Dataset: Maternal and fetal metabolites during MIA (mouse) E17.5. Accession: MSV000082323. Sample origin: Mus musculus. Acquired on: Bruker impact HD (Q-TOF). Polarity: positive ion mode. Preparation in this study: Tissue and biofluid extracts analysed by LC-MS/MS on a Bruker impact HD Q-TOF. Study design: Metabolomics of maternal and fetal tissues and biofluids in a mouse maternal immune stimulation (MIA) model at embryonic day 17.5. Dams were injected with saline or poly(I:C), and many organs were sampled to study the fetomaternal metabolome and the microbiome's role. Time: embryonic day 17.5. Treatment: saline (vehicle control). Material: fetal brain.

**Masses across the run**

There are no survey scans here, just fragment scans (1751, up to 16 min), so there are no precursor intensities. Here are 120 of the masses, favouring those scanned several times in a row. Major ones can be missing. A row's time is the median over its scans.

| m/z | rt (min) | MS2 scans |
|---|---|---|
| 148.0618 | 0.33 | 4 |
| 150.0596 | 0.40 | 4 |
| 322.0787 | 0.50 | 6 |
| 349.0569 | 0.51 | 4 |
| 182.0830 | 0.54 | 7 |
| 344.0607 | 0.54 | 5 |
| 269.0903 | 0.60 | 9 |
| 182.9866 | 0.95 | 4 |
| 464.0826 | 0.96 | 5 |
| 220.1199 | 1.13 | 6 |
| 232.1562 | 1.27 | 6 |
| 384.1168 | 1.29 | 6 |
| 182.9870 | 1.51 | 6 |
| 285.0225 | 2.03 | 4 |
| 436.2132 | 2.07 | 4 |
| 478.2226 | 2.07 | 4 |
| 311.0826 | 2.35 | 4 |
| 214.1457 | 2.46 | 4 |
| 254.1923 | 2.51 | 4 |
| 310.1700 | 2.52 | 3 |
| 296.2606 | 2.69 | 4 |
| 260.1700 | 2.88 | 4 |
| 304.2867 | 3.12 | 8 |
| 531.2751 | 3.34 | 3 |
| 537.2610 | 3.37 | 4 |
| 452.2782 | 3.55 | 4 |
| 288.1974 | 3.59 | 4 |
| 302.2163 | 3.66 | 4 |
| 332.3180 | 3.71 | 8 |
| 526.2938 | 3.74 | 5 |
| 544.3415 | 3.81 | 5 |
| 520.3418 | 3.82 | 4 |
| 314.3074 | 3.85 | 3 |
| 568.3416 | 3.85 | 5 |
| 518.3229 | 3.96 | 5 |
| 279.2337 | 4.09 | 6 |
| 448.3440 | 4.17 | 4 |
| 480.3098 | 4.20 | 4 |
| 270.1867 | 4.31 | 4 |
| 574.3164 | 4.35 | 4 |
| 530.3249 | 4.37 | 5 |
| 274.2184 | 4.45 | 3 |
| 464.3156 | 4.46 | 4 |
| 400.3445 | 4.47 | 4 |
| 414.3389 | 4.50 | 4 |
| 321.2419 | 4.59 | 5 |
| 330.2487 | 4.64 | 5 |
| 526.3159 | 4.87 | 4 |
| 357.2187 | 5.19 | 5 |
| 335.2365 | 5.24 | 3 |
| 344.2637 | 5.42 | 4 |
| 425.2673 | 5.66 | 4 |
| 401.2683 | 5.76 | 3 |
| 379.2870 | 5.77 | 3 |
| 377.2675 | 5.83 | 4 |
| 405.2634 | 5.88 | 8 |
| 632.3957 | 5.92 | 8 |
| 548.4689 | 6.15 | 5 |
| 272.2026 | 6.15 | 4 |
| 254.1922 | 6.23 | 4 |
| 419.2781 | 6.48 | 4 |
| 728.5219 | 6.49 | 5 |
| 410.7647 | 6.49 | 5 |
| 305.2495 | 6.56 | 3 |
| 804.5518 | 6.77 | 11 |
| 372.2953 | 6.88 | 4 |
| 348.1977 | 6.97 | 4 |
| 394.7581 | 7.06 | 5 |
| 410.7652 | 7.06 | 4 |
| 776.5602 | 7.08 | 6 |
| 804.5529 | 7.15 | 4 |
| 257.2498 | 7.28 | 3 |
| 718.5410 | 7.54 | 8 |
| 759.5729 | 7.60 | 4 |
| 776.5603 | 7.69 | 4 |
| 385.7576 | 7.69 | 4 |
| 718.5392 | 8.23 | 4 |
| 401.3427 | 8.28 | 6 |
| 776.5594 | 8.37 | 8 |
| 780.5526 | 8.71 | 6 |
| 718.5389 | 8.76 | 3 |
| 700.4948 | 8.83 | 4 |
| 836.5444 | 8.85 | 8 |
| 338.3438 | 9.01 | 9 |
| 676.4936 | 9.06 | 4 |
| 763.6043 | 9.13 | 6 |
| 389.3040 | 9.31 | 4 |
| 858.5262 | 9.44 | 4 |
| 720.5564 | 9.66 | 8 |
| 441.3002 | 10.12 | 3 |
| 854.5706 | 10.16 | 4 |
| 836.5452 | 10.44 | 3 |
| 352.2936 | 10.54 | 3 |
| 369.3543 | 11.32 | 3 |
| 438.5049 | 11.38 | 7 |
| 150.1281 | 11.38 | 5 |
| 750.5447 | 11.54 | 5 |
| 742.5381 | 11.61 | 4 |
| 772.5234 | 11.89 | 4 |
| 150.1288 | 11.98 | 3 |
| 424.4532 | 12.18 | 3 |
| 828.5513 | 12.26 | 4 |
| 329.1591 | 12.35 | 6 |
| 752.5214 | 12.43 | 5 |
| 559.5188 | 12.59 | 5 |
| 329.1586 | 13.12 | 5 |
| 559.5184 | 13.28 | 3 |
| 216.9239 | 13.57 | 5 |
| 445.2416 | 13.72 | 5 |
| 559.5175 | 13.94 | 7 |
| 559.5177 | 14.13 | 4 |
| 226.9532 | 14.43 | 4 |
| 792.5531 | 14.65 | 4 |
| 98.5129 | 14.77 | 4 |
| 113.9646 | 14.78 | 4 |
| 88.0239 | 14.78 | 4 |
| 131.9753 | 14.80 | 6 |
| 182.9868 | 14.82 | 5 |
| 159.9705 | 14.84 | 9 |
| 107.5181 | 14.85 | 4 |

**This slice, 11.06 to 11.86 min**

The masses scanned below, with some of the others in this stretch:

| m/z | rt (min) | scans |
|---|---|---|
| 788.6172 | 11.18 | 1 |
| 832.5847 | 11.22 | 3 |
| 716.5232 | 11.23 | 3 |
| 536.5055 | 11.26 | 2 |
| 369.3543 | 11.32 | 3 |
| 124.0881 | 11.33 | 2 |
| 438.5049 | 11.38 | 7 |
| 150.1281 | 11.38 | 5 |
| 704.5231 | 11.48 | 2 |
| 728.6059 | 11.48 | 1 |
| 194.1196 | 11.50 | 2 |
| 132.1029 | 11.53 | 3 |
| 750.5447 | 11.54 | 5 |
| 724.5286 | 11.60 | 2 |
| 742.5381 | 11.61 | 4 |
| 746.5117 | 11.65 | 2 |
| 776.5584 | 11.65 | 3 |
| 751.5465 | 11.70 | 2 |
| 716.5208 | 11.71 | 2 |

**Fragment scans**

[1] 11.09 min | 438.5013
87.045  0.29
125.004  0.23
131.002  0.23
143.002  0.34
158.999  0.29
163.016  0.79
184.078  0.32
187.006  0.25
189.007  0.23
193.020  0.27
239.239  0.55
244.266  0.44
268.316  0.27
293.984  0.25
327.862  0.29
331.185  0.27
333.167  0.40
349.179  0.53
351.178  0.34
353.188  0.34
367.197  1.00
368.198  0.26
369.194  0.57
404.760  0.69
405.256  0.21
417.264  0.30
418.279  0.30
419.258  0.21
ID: By mass alone: 87.045 C4H7O2+. No confident formula. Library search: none.

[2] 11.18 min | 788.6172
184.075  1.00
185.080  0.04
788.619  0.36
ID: Fragments are those of a phosphatidylcholine. Mass fits PC 36:1, C44H86NO8P, as [M+H]+.
Fragment ions: 184.075 = C5H15NO4P+; 788.619 = precursor

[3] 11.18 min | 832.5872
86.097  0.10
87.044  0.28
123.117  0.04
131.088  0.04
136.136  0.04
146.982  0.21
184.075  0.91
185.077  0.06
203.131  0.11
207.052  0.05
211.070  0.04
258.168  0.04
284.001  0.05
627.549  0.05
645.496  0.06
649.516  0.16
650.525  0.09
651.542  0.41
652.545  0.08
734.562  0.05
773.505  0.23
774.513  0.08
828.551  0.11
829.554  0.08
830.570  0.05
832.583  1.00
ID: Comes out with scan 2, and the two masses fit one molecule, C44H86NO8P, as [M+H]+ there and [M+2Na-H]+ here. From this scan alone: By mass alone: 87.044 C4H7O2+, 86.097 C5H12N+. No confident formula. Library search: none.

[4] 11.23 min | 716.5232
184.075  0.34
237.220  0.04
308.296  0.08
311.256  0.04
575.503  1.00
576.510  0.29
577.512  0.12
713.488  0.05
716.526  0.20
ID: The ion is C39H75NO8P+. This scan alone may not settle the call.

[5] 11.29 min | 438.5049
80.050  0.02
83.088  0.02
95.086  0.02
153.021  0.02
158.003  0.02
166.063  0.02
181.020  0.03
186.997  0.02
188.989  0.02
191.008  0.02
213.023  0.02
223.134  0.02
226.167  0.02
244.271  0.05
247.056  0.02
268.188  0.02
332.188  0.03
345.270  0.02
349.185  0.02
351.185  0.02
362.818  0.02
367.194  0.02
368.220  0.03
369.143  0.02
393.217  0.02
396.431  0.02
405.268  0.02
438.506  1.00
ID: By mass alone: 95.086 C7H11+, 80.050 C5H6N+. No confident formula. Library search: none.

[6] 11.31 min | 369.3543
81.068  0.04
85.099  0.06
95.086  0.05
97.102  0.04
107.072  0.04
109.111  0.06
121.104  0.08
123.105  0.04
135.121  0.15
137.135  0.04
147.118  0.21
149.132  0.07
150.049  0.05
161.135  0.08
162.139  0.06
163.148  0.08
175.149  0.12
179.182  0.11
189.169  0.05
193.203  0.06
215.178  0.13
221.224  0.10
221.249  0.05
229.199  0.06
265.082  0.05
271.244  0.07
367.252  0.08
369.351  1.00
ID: By mass alone: 147.118 C11H15+, 107.072 C4H11O3+, 97.102 C7H13+, 95.086 C7H11+. No confident formula. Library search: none.

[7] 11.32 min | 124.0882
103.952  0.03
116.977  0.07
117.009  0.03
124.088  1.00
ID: Tentative composition C6H10N3+. This scan alone may not settle the call.

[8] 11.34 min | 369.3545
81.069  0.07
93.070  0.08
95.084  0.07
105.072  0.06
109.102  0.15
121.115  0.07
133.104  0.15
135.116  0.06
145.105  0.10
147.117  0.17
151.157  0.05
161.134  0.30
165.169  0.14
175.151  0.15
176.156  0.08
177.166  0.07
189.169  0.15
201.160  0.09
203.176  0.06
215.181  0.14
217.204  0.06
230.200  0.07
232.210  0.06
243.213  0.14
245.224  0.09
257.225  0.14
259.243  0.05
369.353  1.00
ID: Tentative composition C27H45+.

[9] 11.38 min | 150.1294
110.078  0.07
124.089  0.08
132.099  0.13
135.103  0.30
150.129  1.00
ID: Tentative composition C10H16N+.

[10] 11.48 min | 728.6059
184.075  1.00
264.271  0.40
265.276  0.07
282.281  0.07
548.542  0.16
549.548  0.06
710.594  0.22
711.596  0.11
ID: The fragments point to hexosylceramide: HexCer 18:1;O2/18:0, C42H81NO8, [M+H]+.
Fragment ions: 264.271 = C18H34N+; 282.281 = C18H36NO+; 548.542 = C36H70NO2+; 710.594 = C42H80NO7+ (H2O lost)

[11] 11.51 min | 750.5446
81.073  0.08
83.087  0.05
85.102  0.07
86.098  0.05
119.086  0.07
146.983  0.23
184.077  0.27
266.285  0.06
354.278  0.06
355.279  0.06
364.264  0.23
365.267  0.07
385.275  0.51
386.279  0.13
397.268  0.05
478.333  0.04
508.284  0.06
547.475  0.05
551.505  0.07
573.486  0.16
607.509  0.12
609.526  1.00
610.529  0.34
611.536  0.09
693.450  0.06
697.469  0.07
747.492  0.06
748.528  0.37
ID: The ion is C43H77NO7P+.

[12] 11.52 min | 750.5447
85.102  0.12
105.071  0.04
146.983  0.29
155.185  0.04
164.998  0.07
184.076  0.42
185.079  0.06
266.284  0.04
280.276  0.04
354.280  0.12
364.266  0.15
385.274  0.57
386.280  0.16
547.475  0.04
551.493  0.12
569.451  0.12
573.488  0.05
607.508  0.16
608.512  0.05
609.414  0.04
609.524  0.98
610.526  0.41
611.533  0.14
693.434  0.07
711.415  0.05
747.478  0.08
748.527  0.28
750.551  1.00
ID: The ion is C43H77NO7P+.

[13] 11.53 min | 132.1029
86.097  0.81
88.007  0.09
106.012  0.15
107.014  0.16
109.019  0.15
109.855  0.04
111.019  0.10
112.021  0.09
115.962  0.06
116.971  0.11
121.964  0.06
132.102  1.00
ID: The ion is C6H14NO2+. This scan alone may not settle the call.

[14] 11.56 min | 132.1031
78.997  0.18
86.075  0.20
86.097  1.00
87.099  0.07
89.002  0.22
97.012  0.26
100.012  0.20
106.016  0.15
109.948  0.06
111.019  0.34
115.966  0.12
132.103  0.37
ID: C6H14NO2+; most likely C6H13NO2 as [M+H]+. No structure assigned. Some main peaks are unassigned, so the spectrum may be mixed.

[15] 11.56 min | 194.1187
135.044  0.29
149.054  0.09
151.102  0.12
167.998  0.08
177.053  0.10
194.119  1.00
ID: The ion is C11H16NO2+. This scan alone may not settle the call.

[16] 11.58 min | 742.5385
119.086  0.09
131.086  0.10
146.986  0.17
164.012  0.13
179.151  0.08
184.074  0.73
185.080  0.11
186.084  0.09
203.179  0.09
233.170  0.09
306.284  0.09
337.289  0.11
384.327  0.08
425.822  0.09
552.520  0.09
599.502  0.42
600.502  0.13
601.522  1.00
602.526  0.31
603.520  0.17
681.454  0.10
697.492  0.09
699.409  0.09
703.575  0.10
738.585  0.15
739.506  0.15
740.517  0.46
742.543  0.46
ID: Tentative composition C41H77NO8P+. Class: Glycerophospholipids.
Fragment ions: 119.086 = C9H11+; 131.086 = C10H11+; 146.986 = C4H4O4P+; 164.012 = C4H7NO4P+; 184.074 = C5H15NO4P+; 337.289 = C18H42O3P+; 552.520 = C38H66NO+; 600.502 = C38H66NO4+; 601.522 = C39H69O4+; 742.543 = precursor

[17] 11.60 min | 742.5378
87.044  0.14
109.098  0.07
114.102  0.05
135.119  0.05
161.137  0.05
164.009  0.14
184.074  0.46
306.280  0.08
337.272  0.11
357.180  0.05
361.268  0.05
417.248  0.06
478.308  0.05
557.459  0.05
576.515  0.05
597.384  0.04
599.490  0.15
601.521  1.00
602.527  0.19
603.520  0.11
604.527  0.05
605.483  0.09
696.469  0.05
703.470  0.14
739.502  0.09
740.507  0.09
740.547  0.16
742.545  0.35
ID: Tentative composition C41H77NO8P+. Class: Glycerophospholipids.
Fragment ions: 135.119 = C10H15+; 184.074 = C5H15NO4P+; 306.280 = C20H36NO+; 557.459 = C36H61O4+; 576.515 = C33H71NO4P+; 601.521 = C39H69O4+; 742.545 = precursor

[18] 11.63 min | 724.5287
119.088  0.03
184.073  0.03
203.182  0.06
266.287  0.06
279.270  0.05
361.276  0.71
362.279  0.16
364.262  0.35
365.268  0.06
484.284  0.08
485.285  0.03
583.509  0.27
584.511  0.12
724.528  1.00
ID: Tentatively the lipid PE O-36:5 (C41H74NO7P, [M+H]+).
Fragment ions: 266.287 = C18H36N+; 279.270 = C19H35O+; 361.276 = C23H37O3+; 364.262 = C18H39NO4P+; 484.284 = C25H43NO6P+; 724.528 = precursor

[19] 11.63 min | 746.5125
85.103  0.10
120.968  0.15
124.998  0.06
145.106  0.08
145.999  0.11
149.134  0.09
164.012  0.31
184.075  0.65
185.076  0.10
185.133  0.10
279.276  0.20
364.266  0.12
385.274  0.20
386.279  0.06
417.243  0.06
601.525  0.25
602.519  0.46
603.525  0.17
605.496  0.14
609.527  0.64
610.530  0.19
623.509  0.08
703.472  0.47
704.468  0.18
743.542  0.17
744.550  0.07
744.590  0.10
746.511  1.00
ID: Appears at about the same time as scan 18, and the two masses fit one molecule, C41H74NO7P, as [M+H]+ there and [M+Na]+ here. The ion is then C41H74NNaO7P+.
Fragment ions: 85.103 = C6H13+; 145.999 = C2H6NNaO3P+; 149.134 = C11H17+; 601.525 = C39H69O4+; 609.527 = C39H70NaO3+; 703.472 = C39H69NaO7P+ (C2H5N lost); 704.468 = C38H68NNaO7P+ (C3H6 lost); 746.511 = precursor

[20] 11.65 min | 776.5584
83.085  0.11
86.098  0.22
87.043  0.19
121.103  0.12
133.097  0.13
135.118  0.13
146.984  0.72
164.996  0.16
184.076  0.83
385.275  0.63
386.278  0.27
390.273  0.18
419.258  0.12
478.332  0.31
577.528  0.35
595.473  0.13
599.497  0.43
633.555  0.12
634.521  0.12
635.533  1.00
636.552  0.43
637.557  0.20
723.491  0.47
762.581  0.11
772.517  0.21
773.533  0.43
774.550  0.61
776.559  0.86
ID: Tentative composition C45H79NO7P+. This scan alone may not settle the call.
Fragment ions: 83.085 = C6H11+; 86.098 = C5H12N+; 135.118 = C10H15+; 164.996 = C4H6O5P+; 184.076 = C5H15NO4P+; 419.258 = C21H40O6P+; 478.332 = C24H49NO6P+; 577.528 = C40H67NO+•; 636.552 = C39H75NO3P+; 776.559 = precursor

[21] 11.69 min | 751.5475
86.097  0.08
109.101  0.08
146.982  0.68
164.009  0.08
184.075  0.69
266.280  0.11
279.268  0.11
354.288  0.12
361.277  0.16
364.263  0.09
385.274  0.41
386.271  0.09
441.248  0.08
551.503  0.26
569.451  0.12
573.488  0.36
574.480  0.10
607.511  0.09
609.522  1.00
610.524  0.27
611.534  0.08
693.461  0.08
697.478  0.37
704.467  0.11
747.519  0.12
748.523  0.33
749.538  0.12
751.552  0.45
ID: Tentative composition C43H77NO7P+. The selected precursor is its M+1 isotope peak.

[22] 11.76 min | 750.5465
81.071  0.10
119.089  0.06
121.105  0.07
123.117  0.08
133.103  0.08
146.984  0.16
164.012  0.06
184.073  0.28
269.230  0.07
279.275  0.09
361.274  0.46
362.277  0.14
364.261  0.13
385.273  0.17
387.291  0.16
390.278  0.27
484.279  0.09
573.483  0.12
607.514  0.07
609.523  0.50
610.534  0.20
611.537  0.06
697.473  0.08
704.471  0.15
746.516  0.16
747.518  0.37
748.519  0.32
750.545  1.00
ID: The ion is C43H77NO7P+.

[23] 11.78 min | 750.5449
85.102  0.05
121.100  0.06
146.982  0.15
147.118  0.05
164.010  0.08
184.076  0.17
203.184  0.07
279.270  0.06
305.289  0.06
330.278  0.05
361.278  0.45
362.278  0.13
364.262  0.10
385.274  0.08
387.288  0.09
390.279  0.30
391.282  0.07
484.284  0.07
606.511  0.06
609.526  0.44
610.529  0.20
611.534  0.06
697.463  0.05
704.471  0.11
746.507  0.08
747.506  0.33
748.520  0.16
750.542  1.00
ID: Mass differences fit C2H8NO4P to 609.526. By mass alone: 147.118 C11H15+, 85.102 C6H13+. No confident formula. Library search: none.

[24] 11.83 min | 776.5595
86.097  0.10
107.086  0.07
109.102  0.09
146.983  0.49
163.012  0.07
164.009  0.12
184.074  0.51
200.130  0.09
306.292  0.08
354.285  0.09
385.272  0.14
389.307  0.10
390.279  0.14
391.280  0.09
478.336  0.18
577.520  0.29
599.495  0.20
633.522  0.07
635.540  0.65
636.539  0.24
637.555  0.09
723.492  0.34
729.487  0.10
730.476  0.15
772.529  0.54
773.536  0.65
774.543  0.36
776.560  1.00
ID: The ion is C45H79NO7P+. This scan alone may not settle the call.

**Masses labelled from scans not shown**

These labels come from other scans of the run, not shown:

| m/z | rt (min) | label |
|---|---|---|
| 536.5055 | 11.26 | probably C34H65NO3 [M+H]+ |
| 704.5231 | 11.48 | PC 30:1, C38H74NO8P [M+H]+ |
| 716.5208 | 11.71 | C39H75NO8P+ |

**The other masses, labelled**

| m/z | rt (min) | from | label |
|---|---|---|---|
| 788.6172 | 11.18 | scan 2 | PC 36:1, C44H86NO8P [M+H]+ |
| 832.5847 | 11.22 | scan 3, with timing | probably [M+2Na-H]+ of the molecule that gives 788.6172 (PC 36:1) |
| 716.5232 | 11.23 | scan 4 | probably C39H75NO8P+ |
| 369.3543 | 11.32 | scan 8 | tentatively C27H45+ |
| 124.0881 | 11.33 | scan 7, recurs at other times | tentatively C6H10N3+ (perhaps background, or a peak's tail) |
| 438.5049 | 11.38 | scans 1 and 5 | unassigned |
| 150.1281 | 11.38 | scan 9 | tentatively C10H16N+ |
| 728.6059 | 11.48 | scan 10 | HexCer 18:1;O2/18:0, C42H81NO8 [M+H]+ |
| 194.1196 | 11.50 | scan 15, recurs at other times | probably C11H16NO2+ (perhaps background, or a peak's tail) |
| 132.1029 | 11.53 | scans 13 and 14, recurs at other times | probably C6H13NO2 [M+H]+ (the spectrum may be mixed) (perhaps background, or a peak's tail) |
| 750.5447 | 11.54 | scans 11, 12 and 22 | probably C43H77NO7P+ |
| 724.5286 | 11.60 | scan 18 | tentatively PE O-36:5, C41H74NO7P [M+H]+ |
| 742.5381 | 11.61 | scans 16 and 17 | tentatively C41H77NO8P+ |
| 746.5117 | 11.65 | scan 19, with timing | probably [M+Na]+ of the molecule that gives 724.5286 (tentatively PE O-36:5) |
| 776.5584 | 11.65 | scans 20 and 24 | tentatively C45H79NO7P+ |
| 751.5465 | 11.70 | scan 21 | perhaps an isotope peak of C43H77NO7P+ |

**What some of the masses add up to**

- At 11.18 min, 2 masses probably come from one molecule, PC 36:1 (C44H86NO8P): 788.6172 [M+H]+ and 832.5847 [M+2Na-H]+.
- At 11.60 min, 2 masses probably come from one molecule, tentatively PE O-36:5 (C41H74NO7P): 724.5286 [M+H]+ and 746.5117 [M+Na]+.